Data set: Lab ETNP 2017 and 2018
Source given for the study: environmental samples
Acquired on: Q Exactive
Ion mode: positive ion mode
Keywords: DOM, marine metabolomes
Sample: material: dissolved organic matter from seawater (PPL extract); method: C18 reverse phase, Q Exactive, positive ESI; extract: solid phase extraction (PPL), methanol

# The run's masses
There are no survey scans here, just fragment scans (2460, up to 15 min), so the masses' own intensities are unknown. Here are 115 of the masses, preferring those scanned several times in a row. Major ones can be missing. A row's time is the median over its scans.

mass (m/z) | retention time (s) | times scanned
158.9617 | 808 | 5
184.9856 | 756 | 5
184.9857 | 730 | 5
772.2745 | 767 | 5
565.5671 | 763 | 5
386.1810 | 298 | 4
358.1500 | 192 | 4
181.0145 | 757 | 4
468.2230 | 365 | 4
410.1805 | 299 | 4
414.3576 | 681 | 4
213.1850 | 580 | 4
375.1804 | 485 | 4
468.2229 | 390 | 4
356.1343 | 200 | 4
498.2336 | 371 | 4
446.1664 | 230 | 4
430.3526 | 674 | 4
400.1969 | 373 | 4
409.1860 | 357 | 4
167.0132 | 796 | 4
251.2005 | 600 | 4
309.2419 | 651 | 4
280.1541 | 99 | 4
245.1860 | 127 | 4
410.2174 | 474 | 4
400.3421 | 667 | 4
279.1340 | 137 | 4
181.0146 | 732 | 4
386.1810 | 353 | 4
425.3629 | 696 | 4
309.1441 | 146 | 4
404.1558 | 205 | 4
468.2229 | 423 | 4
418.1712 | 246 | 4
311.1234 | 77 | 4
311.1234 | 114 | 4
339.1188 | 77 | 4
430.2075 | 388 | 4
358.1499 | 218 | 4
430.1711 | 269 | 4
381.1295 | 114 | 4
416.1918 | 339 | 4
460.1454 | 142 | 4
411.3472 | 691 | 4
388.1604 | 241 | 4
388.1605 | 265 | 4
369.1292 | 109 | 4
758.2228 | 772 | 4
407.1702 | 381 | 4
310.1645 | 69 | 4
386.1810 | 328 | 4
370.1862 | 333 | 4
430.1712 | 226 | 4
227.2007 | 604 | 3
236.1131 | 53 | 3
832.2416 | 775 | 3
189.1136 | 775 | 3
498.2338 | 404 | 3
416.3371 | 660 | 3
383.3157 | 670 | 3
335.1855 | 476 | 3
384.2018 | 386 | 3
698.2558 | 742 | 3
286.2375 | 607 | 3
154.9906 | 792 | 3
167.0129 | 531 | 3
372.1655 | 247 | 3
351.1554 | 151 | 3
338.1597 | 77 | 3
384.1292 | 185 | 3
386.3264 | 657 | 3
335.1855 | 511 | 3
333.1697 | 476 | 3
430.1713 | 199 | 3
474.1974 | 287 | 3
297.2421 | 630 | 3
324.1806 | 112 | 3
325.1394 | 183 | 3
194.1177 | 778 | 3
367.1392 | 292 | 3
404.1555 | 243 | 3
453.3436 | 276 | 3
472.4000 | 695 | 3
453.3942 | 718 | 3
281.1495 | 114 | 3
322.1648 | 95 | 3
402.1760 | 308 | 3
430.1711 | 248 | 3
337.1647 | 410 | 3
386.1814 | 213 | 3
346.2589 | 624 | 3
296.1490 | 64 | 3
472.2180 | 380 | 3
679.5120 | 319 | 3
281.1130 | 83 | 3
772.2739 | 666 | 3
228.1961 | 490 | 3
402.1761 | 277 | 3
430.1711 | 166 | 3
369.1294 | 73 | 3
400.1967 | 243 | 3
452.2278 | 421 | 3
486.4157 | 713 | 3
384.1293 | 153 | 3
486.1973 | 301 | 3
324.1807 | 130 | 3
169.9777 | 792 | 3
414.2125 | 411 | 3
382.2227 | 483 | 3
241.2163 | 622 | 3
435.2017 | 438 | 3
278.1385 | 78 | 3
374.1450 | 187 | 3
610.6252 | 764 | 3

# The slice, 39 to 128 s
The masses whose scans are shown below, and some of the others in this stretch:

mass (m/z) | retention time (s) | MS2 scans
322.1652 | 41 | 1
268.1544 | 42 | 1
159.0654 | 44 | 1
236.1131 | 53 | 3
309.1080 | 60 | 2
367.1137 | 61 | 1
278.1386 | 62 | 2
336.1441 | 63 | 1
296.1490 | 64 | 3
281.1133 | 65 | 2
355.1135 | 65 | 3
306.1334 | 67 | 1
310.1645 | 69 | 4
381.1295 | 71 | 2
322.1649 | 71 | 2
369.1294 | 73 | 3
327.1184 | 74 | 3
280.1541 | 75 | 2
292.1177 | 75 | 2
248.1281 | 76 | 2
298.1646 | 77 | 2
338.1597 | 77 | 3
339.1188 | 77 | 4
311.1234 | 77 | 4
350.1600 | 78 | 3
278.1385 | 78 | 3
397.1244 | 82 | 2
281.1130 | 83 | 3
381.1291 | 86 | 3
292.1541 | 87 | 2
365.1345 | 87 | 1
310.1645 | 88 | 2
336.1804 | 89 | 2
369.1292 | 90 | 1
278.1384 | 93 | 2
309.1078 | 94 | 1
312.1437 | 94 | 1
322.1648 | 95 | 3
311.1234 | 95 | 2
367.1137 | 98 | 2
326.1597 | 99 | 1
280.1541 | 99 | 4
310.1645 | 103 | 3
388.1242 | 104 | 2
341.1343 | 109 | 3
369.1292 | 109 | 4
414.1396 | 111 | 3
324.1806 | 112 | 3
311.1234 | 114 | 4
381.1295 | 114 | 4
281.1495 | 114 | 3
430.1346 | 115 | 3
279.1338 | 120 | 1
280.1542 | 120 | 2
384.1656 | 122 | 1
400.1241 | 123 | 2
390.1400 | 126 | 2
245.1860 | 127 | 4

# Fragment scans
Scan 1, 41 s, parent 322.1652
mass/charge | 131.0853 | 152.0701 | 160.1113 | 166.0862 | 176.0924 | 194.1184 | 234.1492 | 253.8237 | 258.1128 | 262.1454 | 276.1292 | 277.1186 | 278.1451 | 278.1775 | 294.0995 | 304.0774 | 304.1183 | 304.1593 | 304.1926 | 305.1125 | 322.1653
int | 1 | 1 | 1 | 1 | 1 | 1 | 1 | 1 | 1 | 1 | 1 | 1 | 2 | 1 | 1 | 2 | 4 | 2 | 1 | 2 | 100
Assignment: Mass differences fit C6H10O5 to 160.1113. By mass alone: 160.1113 C11H14N+, 131.0853 C10H11+. Formula: undetermined. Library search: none.

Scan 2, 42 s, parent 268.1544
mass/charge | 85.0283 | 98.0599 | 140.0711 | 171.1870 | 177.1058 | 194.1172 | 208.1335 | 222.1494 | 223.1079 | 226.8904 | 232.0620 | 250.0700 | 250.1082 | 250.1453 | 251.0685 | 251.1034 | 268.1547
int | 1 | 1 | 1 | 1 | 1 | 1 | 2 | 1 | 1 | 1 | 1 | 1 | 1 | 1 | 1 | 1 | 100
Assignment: Ion formula C14H22NO4+; adduct and structure open.

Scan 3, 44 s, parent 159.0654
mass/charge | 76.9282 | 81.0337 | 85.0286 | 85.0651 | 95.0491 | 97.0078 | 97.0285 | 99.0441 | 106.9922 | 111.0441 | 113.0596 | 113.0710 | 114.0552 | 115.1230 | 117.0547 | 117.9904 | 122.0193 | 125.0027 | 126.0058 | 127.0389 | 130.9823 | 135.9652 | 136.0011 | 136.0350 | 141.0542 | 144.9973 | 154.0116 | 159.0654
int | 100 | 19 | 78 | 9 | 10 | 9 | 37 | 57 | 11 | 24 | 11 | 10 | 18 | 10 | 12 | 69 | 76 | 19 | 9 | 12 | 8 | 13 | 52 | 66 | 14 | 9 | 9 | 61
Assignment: Tentative composition C7H11O4+. May be an in-source fragment. Some main peaks are unassigned, so the spectrum may be mixed.

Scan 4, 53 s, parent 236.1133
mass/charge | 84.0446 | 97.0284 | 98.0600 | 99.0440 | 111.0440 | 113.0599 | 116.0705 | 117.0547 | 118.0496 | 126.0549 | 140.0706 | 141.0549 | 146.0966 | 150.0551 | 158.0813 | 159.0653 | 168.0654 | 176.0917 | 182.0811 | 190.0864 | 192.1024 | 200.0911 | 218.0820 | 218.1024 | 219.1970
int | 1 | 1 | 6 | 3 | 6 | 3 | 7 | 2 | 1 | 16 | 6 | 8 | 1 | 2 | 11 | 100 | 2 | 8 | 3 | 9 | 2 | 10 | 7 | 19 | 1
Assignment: Ion formula C9H18NO6+; adduct and structure open.
Peak assignments: 218.1024: C9H16NO5+ (loss of H2O) | 200.0911: C9H14NO4+ (loss of 2 H2O) | 176.0917: C7H14NO4+ (loss of C2H4O2) | 159.0653: C7H11O4+ (loss of C2H7NO2) | 158.0813: C7H12NO3+ (loss of C2H6O3) | 141.0549: C7H9O3+ | 140.0706: C7H10NO2+ | 126.0549: C6H8NO2+ | 116.0705: C5H10NO2+ | 111.0440: C6H7O2+ | 98.0600: C5H8NO+

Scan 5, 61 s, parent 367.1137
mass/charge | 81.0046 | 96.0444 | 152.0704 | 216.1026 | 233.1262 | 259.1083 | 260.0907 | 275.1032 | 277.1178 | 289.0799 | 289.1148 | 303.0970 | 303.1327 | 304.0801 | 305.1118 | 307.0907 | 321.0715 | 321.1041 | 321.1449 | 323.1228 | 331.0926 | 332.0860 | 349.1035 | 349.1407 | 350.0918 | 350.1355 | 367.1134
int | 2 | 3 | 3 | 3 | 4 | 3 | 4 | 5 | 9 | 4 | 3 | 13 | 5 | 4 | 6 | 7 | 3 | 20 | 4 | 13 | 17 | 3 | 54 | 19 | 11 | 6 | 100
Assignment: Ion formula C16H19N2O8+; adduct and structure open.
Peak assignments: 367.1134: precursor | 349.1035: C16H17N2O7+ (loss of H2O) | 331.0926: C16H15N2O6+ (loss of 2 H2O) | 323.1228: C15H19N2O6+ (loss of CO2) | 321.0715: C14H13N2O7+ (loss of C2H6O) | 305.1118: C15H17N2O5+ (loss of CH2O3) | 304.0801: C15H14NO6+ (loss of CH5NO2) | 303.0970: C15H15N2O5+ (loss of CH2O2 + H2O) | 277.1178: C14H17N2O4+ (loss of C2H2O4) | 275.1032: C14H15N2O4+ (loss of C2H4O4) | 260.0907: C14H14NO4+ | 259.1083: C14H15N2O3+ | 216.1026: C13H14NO2+ | 152.0704: C8H10NO2+ | 96.0444: C5H6NO+

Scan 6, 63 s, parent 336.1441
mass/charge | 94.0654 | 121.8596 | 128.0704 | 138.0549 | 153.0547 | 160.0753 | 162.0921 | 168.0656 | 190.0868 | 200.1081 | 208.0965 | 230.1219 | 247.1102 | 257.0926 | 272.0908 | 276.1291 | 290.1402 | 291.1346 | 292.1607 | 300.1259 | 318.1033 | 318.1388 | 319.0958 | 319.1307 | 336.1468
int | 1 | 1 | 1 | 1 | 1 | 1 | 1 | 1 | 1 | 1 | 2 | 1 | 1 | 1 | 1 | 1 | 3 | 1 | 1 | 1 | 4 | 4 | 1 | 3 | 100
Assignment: Mass differences fit C6H10O4 to 190.0868. By mass alone: 94.0654 C6H8N+. Formula: undetermined. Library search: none.

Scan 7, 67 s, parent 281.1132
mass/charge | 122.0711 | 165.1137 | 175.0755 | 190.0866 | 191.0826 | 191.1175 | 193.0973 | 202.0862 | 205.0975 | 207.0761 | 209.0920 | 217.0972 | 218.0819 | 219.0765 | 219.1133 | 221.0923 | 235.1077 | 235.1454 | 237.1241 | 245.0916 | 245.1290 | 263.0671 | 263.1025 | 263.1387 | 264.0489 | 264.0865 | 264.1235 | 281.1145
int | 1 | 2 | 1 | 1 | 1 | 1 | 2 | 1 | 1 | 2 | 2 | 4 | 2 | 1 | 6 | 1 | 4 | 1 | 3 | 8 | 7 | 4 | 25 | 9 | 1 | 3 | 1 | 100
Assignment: Ion formula C13H17N2O5+; adduct and structure open.
Peak assignments: 281.1145: precursor | 264.0865: C13H14NO5+ (loss of NH3) | 263.1025: C13H15N2O4+ (loss of H2O) | 245.0916: C13H13N2O3+ (loss of 2 H2O) | 237.1241: C12H17N2O3+ (loss of CO2) | 235.1077: C12H15N2O3+ (loss of CH2O2) | 221.0923: C11H13N2O3+ (loss of C2H4O2) | 219.1133: C12H15N2O2+ (loss of CH2O3) | 219.0765: C11H11N2O3+ (loss of C2H6O2) | 218.0819: C12H12NO3+ (loss of CH5NO2) | 217.0972: C12H13N2O2+ (loss of CH2O2 + H2O) | 209.0920: C10H13N2O3+ (loss of C3H4O2) | 207.0761: C10H11N2O3+ (loss of C3H6O2) | 205.0975: C11H13N2O2+ (loss of C2H4O3) | 193.0973: C10H13N2O2+ (loss of C3H4O3) | 191.1175: C11H15N2O+ (loss of C2H2O4) | 191.0826: C10H11N2O2+ (loss of C3H6O3) | 190.0866: C11H12NO2+ (loss of C2H5NO3) | 175.0755: C11H11O2+

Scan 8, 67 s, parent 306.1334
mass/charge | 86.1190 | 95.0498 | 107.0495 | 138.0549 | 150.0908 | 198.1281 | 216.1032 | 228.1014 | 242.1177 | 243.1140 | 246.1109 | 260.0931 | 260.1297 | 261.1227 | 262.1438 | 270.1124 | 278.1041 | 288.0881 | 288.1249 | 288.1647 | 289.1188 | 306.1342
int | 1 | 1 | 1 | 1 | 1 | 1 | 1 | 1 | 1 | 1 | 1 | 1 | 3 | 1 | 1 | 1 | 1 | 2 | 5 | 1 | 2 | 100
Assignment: Mass differences fit 2 H2O to 270.1124, CO2 to 262.1438, CH2O2 + H2O to 242.1177. By mass alone: 107.0495 C7H7O+, 95.0498 C6H7O+. Formula: undetermined. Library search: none.

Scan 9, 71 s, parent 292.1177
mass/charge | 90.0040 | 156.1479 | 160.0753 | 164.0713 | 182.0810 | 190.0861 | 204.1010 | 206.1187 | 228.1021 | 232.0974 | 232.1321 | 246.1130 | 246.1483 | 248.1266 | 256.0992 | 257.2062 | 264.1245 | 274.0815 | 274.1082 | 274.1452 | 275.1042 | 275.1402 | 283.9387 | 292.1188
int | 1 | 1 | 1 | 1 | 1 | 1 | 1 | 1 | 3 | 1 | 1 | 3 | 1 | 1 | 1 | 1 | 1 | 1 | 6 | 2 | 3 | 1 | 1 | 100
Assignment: Ion formula C15H18NO5+; adduct and structure open.
Peak assignments: 292.1188: precursor | 274.1082: C15H16NO4+ (loss of H2O) | 264.1245: C14H18NO4+ (loss of CO) | 246.1130: C14H16NO3+ (loss of CH2O2) | 232.0974: C13H14NO3+ (loss of C2H4O2) | 228.1021: C14H14NO2+ (loss of CH2O2 + H2O) | 206.1187: C12H16NO2+ (loss of C3H2O3) | 204.1010: C12H14NO2+ (loss of C3H4O3) | 190.0861: C11H12NO2+ | 182.0810: C9H12NO3+ | 164.0713: C9H10NO2+ | 160.0753: C10H10NO+

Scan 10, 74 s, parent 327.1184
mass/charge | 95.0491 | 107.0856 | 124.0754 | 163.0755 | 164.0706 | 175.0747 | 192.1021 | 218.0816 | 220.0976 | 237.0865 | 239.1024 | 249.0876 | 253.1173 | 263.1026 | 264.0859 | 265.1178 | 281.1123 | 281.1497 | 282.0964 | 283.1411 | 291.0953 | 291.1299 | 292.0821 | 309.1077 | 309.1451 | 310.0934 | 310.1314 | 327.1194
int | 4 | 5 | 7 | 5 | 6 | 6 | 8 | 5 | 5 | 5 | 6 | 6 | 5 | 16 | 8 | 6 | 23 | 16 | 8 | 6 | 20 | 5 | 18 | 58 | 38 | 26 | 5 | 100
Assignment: Ion formula C14H19N2O7+; adduct and structure open. Class: Carboxylic acids and derivatives.
Peak assignments: 327.1194: precursor | 310.0934: C14H16NO7+ (loss of NH3) | 309.1077: C14H17N2O6+ (loss of H2O) | 292.0821: C14H14NO6+ (loss of H2O + NH3) | 282.0964: C13H16NO6+ (loss of CH3NO) | 281.1123: C13H17N2O5+ (loss of CH2O2) | 265.1178: C13H17N2O4+ (loss of CH2O3) | 264.0859: C13H14NO5+ (loss of CH5NO2) | 263.1026: C13H15N2O4+ (loss of CH2O2 + H2O) | 253.1173: C12H17N2O4+ (loss of C2H2O3) | 249.0876: C12H13N2O4+ (loss of C2H6O3) | 239.1024: C11H15N2O4+ (loss of C3H4O3) | 237.0865: C11H13N2O4+ (loss of C3H6O3) | 220.0976: C12H14NO3+ | 218.0816: C12H12NO3+ | 192.1021: C11H14NO2+ | 175.0747: C11H11O2+ | 164.0706: C9H10NO2+ | 163.0755: C10H11O2+ | 124.0754: C7H10NO+ | 107.0856: C8H11+ | 95.0491: C6H7O+

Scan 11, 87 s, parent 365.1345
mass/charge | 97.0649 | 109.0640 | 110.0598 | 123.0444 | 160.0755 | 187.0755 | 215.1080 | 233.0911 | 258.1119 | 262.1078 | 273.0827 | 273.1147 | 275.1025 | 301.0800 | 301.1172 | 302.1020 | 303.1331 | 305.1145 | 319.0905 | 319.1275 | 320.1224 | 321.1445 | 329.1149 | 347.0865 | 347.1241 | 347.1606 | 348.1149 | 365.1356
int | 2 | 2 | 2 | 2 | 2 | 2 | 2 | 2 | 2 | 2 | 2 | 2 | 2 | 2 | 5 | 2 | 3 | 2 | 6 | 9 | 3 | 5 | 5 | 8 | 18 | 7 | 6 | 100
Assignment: Tentative composition C17H21N2O7+.
Peak assignments: 365.1356: precursor | 347.1241: C17H19N2O6+ (loss of H2O) | 329.1149: C17H17N2O5+ (loss of 2 H2O) | 321.1445: C16H21N2O5+ (loss of CO2) | 319.1275: C16H19N2O5+ (loss of CH2O2) | 305.1145: C15H17N2O5+ (loss of C2H4O2) | 303.1331: C16H19N2O4+ (loss of CH2O3) | 302.1020: C16H16NO5+ (loss of CH5NO2) | 301.1172: C16H17N2O4+ (loss of CH2O2 + H2O) | 275.1025: C14H15N2O4+ (loss of C3H6O3) | 262.1078: C14H16NO4+ | 258.1119: C15H16NO3+ | 233.0911: C12H13N2O3+ | 187.0755: C12H11O2+ | 160.0755: C10H10NO+ | 123.0444: C7H7O2+ | 110.0598: C6H8NO+ | 109.0640: C7H9O+ | 97.0649: C6H9O+

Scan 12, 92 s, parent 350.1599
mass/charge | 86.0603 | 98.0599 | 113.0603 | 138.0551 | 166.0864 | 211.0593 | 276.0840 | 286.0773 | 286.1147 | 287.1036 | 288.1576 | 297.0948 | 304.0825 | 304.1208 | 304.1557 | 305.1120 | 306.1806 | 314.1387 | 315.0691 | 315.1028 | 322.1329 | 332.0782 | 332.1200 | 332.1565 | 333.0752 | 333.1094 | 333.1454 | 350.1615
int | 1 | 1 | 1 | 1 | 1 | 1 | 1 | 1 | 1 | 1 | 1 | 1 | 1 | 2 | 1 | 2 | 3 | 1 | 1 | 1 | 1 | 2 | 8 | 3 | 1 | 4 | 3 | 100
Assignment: Mass differences fit 2 H2O to 314.1387, CH2O2 to 304.1557. By mass alone: 138.0551 C7H8NO2+, 113.0603 C6H9O2+, 86.0603 C4H8NO+. Formula: undetermined. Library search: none.

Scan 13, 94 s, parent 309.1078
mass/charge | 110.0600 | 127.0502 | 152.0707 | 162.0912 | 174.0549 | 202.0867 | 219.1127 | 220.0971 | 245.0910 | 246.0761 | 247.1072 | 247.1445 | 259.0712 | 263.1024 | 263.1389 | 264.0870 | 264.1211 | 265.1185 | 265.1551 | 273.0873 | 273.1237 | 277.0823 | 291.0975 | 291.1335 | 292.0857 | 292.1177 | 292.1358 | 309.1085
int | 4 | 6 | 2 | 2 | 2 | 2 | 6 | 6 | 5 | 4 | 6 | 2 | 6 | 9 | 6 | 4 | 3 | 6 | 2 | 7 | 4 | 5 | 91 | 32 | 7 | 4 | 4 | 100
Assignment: Ion formula C14H17N2O6+; adduct and structure open.
Peak assignments: 309.1085: precursor | 291.0975: C14H15N2O5+ (loss of H2O) | 277.0823: C13H13N2O5+ (loss of CH4O) | 273.0873: C14H13N2O4+ (loss of 2 H2O) | 265.1185: C13H17N2O4+ (loss of CO2) | 264.0870: C13H14NO5+ (loss of CH3NO) | 263.1024: C13H15N2O4+ (loss of CH2O2) | 259.0712: C13H11N2O4+ | 247.1072: C13H15N2O3+ (loss of CH2O3) | 246.0761: C13H12NO4+ (loss of CH5NO2) | 245.0910: C13H13N2O3+ (loss of CH2O2 + H2O) | 220.0971: C12H14NO3+ (loss of C2H3NO3) | 219.1127: C12H15N2O2+ (loss of C2H2O4) | 127.0502: C5H7N2O2+ | 110.0600: C6H8NO+

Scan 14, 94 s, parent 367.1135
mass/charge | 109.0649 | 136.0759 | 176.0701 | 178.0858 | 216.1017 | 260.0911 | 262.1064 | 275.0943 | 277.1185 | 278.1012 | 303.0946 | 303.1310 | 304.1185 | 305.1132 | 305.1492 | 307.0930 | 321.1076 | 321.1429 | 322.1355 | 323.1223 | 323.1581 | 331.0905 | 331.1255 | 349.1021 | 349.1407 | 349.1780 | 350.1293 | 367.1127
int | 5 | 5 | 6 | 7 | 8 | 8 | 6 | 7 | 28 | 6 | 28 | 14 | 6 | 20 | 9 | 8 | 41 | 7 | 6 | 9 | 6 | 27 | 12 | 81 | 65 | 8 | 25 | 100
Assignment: Ion formula C16H19N2O8+; adduct and structure open.
Peak assignments: 367.1127: precursor | 349.1021: C16H17N2O7+ (loss of H2O) | 323.1223: C15H19N2O6+ (loss of CO2) | 321.1076: C15H17N2O6+ (loss of CH2O2) | 307.0930: C14H15N2O6+ (loss of C2H4O2) | 305.1132: C15H17N2O5+ (loss of CH2O3) | 303.0946: C12H17NO8+• | 278.1012: C14H16NO5+ (loss of C2H3NO3) | 277.1185: C14H17N2O4+ (loss of C2H2O4) | 262.1064: C14H16NO4+ | 260.0911: C14H14NO4+ | 216.1017: C13H14NO2+ | 178.0858: C10H12NO2+ | 176.0701: C10H10NO2+ | 136.0759: C8H10NO+ | 109.0649: C7H9O+

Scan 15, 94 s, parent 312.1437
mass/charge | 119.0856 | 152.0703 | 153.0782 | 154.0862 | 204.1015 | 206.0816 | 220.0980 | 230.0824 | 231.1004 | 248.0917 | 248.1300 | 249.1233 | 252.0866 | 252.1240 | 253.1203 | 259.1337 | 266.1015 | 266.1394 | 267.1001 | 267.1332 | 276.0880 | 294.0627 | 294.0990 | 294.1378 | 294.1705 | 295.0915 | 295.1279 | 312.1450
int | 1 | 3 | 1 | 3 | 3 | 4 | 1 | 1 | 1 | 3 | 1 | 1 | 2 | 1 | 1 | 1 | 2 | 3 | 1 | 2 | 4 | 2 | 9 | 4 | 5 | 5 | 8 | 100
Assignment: Likely formula C15H21NO6 ([M+H]+, ion C15H22NO6+).

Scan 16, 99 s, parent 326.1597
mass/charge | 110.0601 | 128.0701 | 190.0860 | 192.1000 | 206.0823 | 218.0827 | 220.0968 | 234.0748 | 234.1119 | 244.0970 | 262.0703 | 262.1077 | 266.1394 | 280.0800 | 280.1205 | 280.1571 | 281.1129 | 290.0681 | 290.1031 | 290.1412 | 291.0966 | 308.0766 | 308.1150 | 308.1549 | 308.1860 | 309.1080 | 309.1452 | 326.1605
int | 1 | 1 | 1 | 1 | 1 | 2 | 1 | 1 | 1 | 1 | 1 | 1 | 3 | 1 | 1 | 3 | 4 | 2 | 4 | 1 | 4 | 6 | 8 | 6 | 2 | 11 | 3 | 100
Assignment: Tentative composition C16H24NO6+. This spectrum alone may not be enough to confirm it.

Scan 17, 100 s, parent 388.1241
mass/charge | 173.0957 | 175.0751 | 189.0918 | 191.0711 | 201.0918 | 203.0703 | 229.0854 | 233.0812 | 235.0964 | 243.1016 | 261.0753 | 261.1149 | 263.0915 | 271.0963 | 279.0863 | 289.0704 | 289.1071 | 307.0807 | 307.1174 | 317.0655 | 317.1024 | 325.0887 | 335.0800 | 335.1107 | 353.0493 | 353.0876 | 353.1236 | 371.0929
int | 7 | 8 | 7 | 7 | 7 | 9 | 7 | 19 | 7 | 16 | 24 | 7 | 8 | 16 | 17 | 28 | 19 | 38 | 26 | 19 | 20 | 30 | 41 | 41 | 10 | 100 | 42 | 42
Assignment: Likely formula C16H18O10 ([M+NH4]+, ion C16H22NO10+).

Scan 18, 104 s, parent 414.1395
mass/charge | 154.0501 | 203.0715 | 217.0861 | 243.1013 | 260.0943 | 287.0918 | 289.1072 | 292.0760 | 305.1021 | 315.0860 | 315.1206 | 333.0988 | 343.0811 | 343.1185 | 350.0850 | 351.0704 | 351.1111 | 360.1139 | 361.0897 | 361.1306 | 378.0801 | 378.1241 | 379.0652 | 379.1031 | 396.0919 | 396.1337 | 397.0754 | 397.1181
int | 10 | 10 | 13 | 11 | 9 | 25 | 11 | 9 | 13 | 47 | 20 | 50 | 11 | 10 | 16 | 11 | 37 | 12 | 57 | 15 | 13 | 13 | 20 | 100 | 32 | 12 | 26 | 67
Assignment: Mass differences fit H2O + NH3 to 379.1031. By mass alone: 154.0501 C7H8NO3+. Formula: undetermined. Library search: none.

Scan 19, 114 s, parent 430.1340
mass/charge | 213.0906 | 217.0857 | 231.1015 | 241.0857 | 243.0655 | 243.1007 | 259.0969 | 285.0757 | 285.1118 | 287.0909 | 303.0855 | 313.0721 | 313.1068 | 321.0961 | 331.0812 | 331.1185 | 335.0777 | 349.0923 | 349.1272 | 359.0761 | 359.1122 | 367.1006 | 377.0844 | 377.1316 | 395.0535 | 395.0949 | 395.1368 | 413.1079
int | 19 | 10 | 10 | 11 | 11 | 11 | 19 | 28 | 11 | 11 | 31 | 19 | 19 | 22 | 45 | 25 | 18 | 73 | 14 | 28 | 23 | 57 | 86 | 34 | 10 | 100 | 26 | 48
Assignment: Ion formula C18H24NO11+; adduct and structure open.
Peak assignments: 413.1079: C18H21O11+ (loss of NH3) | 377.1316: C15H23NO10+• | 367.1006: C17H19O9+ (loss of CH5NO2) | 359.0761: C18H15O8+ | 349.0923: C17H17O8+ | 335.0777: C16H15O8+ | 331.0812: C17H15O7+ | 321.0961: C16H17O7+ | 313.0721: C17H13O6+ | 303.0855: C16H15O6+ | 287.0909: C16H15O5+ | 285.1118: C17H17O4+ | 285.0757: C16H13O5+ | 259.0969: C15H15O4+ | 243.1007: C15H15O3+ | 241.0857: C15H13O3+ | 231.1015: C14H15O3+ | 217.0857: C13H13O3+ | 213.0906: C14H13O2+

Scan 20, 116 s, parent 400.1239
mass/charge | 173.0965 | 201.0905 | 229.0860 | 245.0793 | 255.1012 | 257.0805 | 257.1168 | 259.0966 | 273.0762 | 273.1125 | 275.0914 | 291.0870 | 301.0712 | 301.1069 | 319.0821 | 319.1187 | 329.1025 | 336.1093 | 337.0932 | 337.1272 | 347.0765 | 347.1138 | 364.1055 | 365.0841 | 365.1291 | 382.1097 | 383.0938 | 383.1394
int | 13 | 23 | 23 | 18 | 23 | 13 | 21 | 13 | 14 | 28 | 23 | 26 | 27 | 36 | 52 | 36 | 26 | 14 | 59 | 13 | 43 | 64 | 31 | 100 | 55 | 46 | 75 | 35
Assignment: Tentative composition C17H22NO10+.

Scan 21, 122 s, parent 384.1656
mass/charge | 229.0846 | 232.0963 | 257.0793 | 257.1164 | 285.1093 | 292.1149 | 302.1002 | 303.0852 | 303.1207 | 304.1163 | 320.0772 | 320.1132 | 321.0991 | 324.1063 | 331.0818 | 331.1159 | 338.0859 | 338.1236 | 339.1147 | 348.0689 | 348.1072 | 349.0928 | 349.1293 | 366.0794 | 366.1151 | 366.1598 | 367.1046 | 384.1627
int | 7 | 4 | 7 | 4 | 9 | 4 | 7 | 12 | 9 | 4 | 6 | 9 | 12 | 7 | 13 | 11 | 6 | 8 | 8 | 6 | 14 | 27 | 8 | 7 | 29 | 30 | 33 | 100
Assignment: Mass differences fit H2O + NH3 to 349.1293, C2H6O to 338.1236. Formula: undetermined. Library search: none.

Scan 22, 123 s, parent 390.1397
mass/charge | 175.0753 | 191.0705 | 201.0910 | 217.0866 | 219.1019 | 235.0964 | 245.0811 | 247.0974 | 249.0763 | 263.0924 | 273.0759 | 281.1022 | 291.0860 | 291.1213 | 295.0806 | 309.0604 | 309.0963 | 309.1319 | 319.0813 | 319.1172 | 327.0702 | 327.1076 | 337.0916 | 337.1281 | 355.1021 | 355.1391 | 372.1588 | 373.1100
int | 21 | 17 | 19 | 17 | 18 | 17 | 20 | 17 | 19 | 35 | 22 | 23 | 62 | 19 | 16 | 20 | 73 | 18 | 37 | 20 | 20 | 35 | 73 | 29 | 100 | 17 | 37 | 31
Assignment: Likely formula C16H20O10 ([M+NH4]+, ion C16H24NO10+).
Peak assignments: 355.1021: C16H19O9+ (loss of H2O + NH3) | 337.0916: C16H17O8+ (loss of 2 H2O + NH3) | 327.1076: C15H19O8+ (loss of CH5NO2) | 327.0702: C14H15O9+ | 319.0813: C16H15O7+ | 309.0963: C15H17O7+ | 309.0604: C14H13O8+ | 295.0806: C14H15O7+ | 291.0860: C15H15O6+ | 281.1022: C14H17O6+ | 273.0759: C15H13O5+ | 263.0924: C14H15O5+ | 249.0763: C13H13O5+ | 247.0974: C14H15O4+ | 245.0811: C14H13O4+ | 235.0964: C13H15O4+ | 219.1019: C13H15O3+ | 217.0866: C13H13O3+ | 201.0910: C13H13O2+ | 191.0705: C11H11O3+ | 175.0753: C11H11O2+

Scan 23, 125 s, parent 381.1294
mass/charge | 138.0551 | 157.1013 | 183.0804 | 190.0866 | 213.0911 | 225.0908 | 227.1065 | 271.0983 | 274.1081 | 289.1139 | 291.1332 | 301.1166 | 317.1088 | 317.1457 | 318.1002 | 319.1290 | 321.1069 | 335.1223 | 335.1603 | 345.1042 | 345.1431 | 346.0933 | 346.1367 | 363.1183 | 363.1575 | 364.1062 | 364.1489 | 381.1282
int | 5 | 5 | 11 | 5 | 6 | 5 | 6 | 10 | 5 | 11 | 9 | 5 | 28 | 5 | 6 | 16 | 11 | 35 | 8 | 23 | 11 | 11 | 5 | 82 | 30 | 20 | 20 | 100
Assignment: Ion formula C17H21N2O8+; adduct and structure open.
Peak assignments: 381.1282: precursor | 363.1183: C17H19N2O7+ (loss of H2O) | 346.0933: C17H16NO7+ (loss of H2O + NH3) | 335.1223: C16H19N2O6+ (loss of CH2O2) | 321.1069: C15H17N2O6+ (loss of C2H4O2) | 319.1290: C16H19N2O5+ (loss of CH2O3) | 317.1088: C13H19NO8+• | 301.1166: C16H17N2O4+ (loss of CH4O4) | 291.1332: C15H19N2O4+ (loss of C2H2O4) | 274.1081: C15H16NO4+ | 227.1065: C15H15O2+ | 225.0908: C15H13O2+ | 213.0911: C14H13O2+ | 190.0866: C11H12NO2+ | 183.0804: C13H11O+ | 157.1013: C12H13+ | 138.0551: C7H8NO2+

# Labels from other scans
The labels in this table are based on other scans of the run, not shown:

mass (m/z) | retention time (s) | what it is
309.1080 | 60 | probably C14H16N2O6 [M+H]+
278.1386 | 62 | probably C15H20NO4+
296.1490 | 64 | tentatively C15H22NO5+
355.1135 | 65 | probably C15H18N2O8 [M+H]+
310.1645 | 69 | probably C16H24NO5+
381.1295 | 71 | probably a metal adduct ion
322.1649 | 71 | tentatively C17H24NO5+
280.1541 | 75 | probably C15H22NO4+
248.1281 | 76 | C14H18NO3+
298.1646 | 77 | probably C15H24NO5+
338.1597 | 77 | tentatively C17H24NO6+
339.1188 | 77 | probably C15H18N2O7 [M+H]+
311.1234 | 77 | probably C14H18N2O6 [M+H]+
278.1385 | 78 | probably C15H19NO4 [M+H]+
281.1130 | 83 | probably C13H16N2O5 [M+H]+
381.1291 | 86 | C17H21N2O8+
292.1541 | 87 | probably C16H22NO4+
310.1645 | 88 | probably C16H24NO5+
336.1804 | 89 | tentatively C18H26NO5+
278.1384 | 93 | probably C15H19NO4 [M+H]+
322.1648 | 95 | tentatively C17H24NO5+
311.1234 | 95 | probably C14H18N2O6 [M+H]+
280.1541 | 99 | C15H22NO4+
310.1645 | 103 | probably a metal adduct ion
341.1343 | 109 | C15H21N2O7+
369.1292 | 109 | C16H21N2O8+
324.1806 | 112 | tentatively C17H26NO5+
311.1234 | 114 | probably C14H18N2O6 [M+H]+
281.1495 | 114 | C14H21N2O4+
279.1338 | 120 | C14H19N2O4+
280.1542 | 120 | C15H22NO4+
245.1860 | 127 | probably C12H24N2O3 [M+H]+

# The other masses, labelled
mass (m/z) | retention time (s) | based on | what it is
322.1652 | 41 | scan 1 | not assigned
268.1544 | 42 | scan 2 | probably C14H22NO4+
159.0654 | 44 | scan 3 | tentatively C7H11O4+ (the spectrum may be mixed)
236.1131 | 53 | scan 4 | C9H18NO6+
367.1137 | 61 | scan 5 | C16H19N2O8+
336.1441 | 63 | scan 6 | not assigned
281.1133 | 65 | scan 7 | C13H17N2O5+
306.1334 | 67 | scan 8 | not assigned
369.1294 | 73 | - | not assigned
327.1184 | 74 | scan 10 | C14H19N2O7+
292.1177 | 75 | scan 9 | C15H18NO5+
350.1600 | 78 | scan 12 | not assigned
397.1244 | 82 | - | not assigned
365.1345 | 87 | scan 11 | tentatively C17H21N2O7+
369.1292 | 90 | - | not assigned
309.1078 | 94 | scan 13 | C14H17N2O6+
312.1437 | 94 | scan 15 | probably C15H21NO6 [M+H]+
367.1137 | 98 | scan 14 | C16H19N2O8+
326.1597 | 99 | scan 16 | tentatively C16H24NO6+
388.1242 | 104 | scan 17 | probably C16H18O10 [M+NH4]+
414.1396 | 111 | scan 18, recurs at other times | not assigned (perhaps background, or a peak's tail)
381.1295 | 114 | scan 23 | C17H21N2O8+
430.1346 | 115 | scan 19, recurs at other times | C18H24NO11+ (perhaps background, or a peak's tail)
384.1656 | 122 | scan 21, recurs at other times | not assigned (perhaps background, or a peak's tail)
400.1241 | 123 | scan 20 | tentatively C17H22NO10+
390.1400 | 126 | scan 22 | probably C16H20O10 [M+NH4]+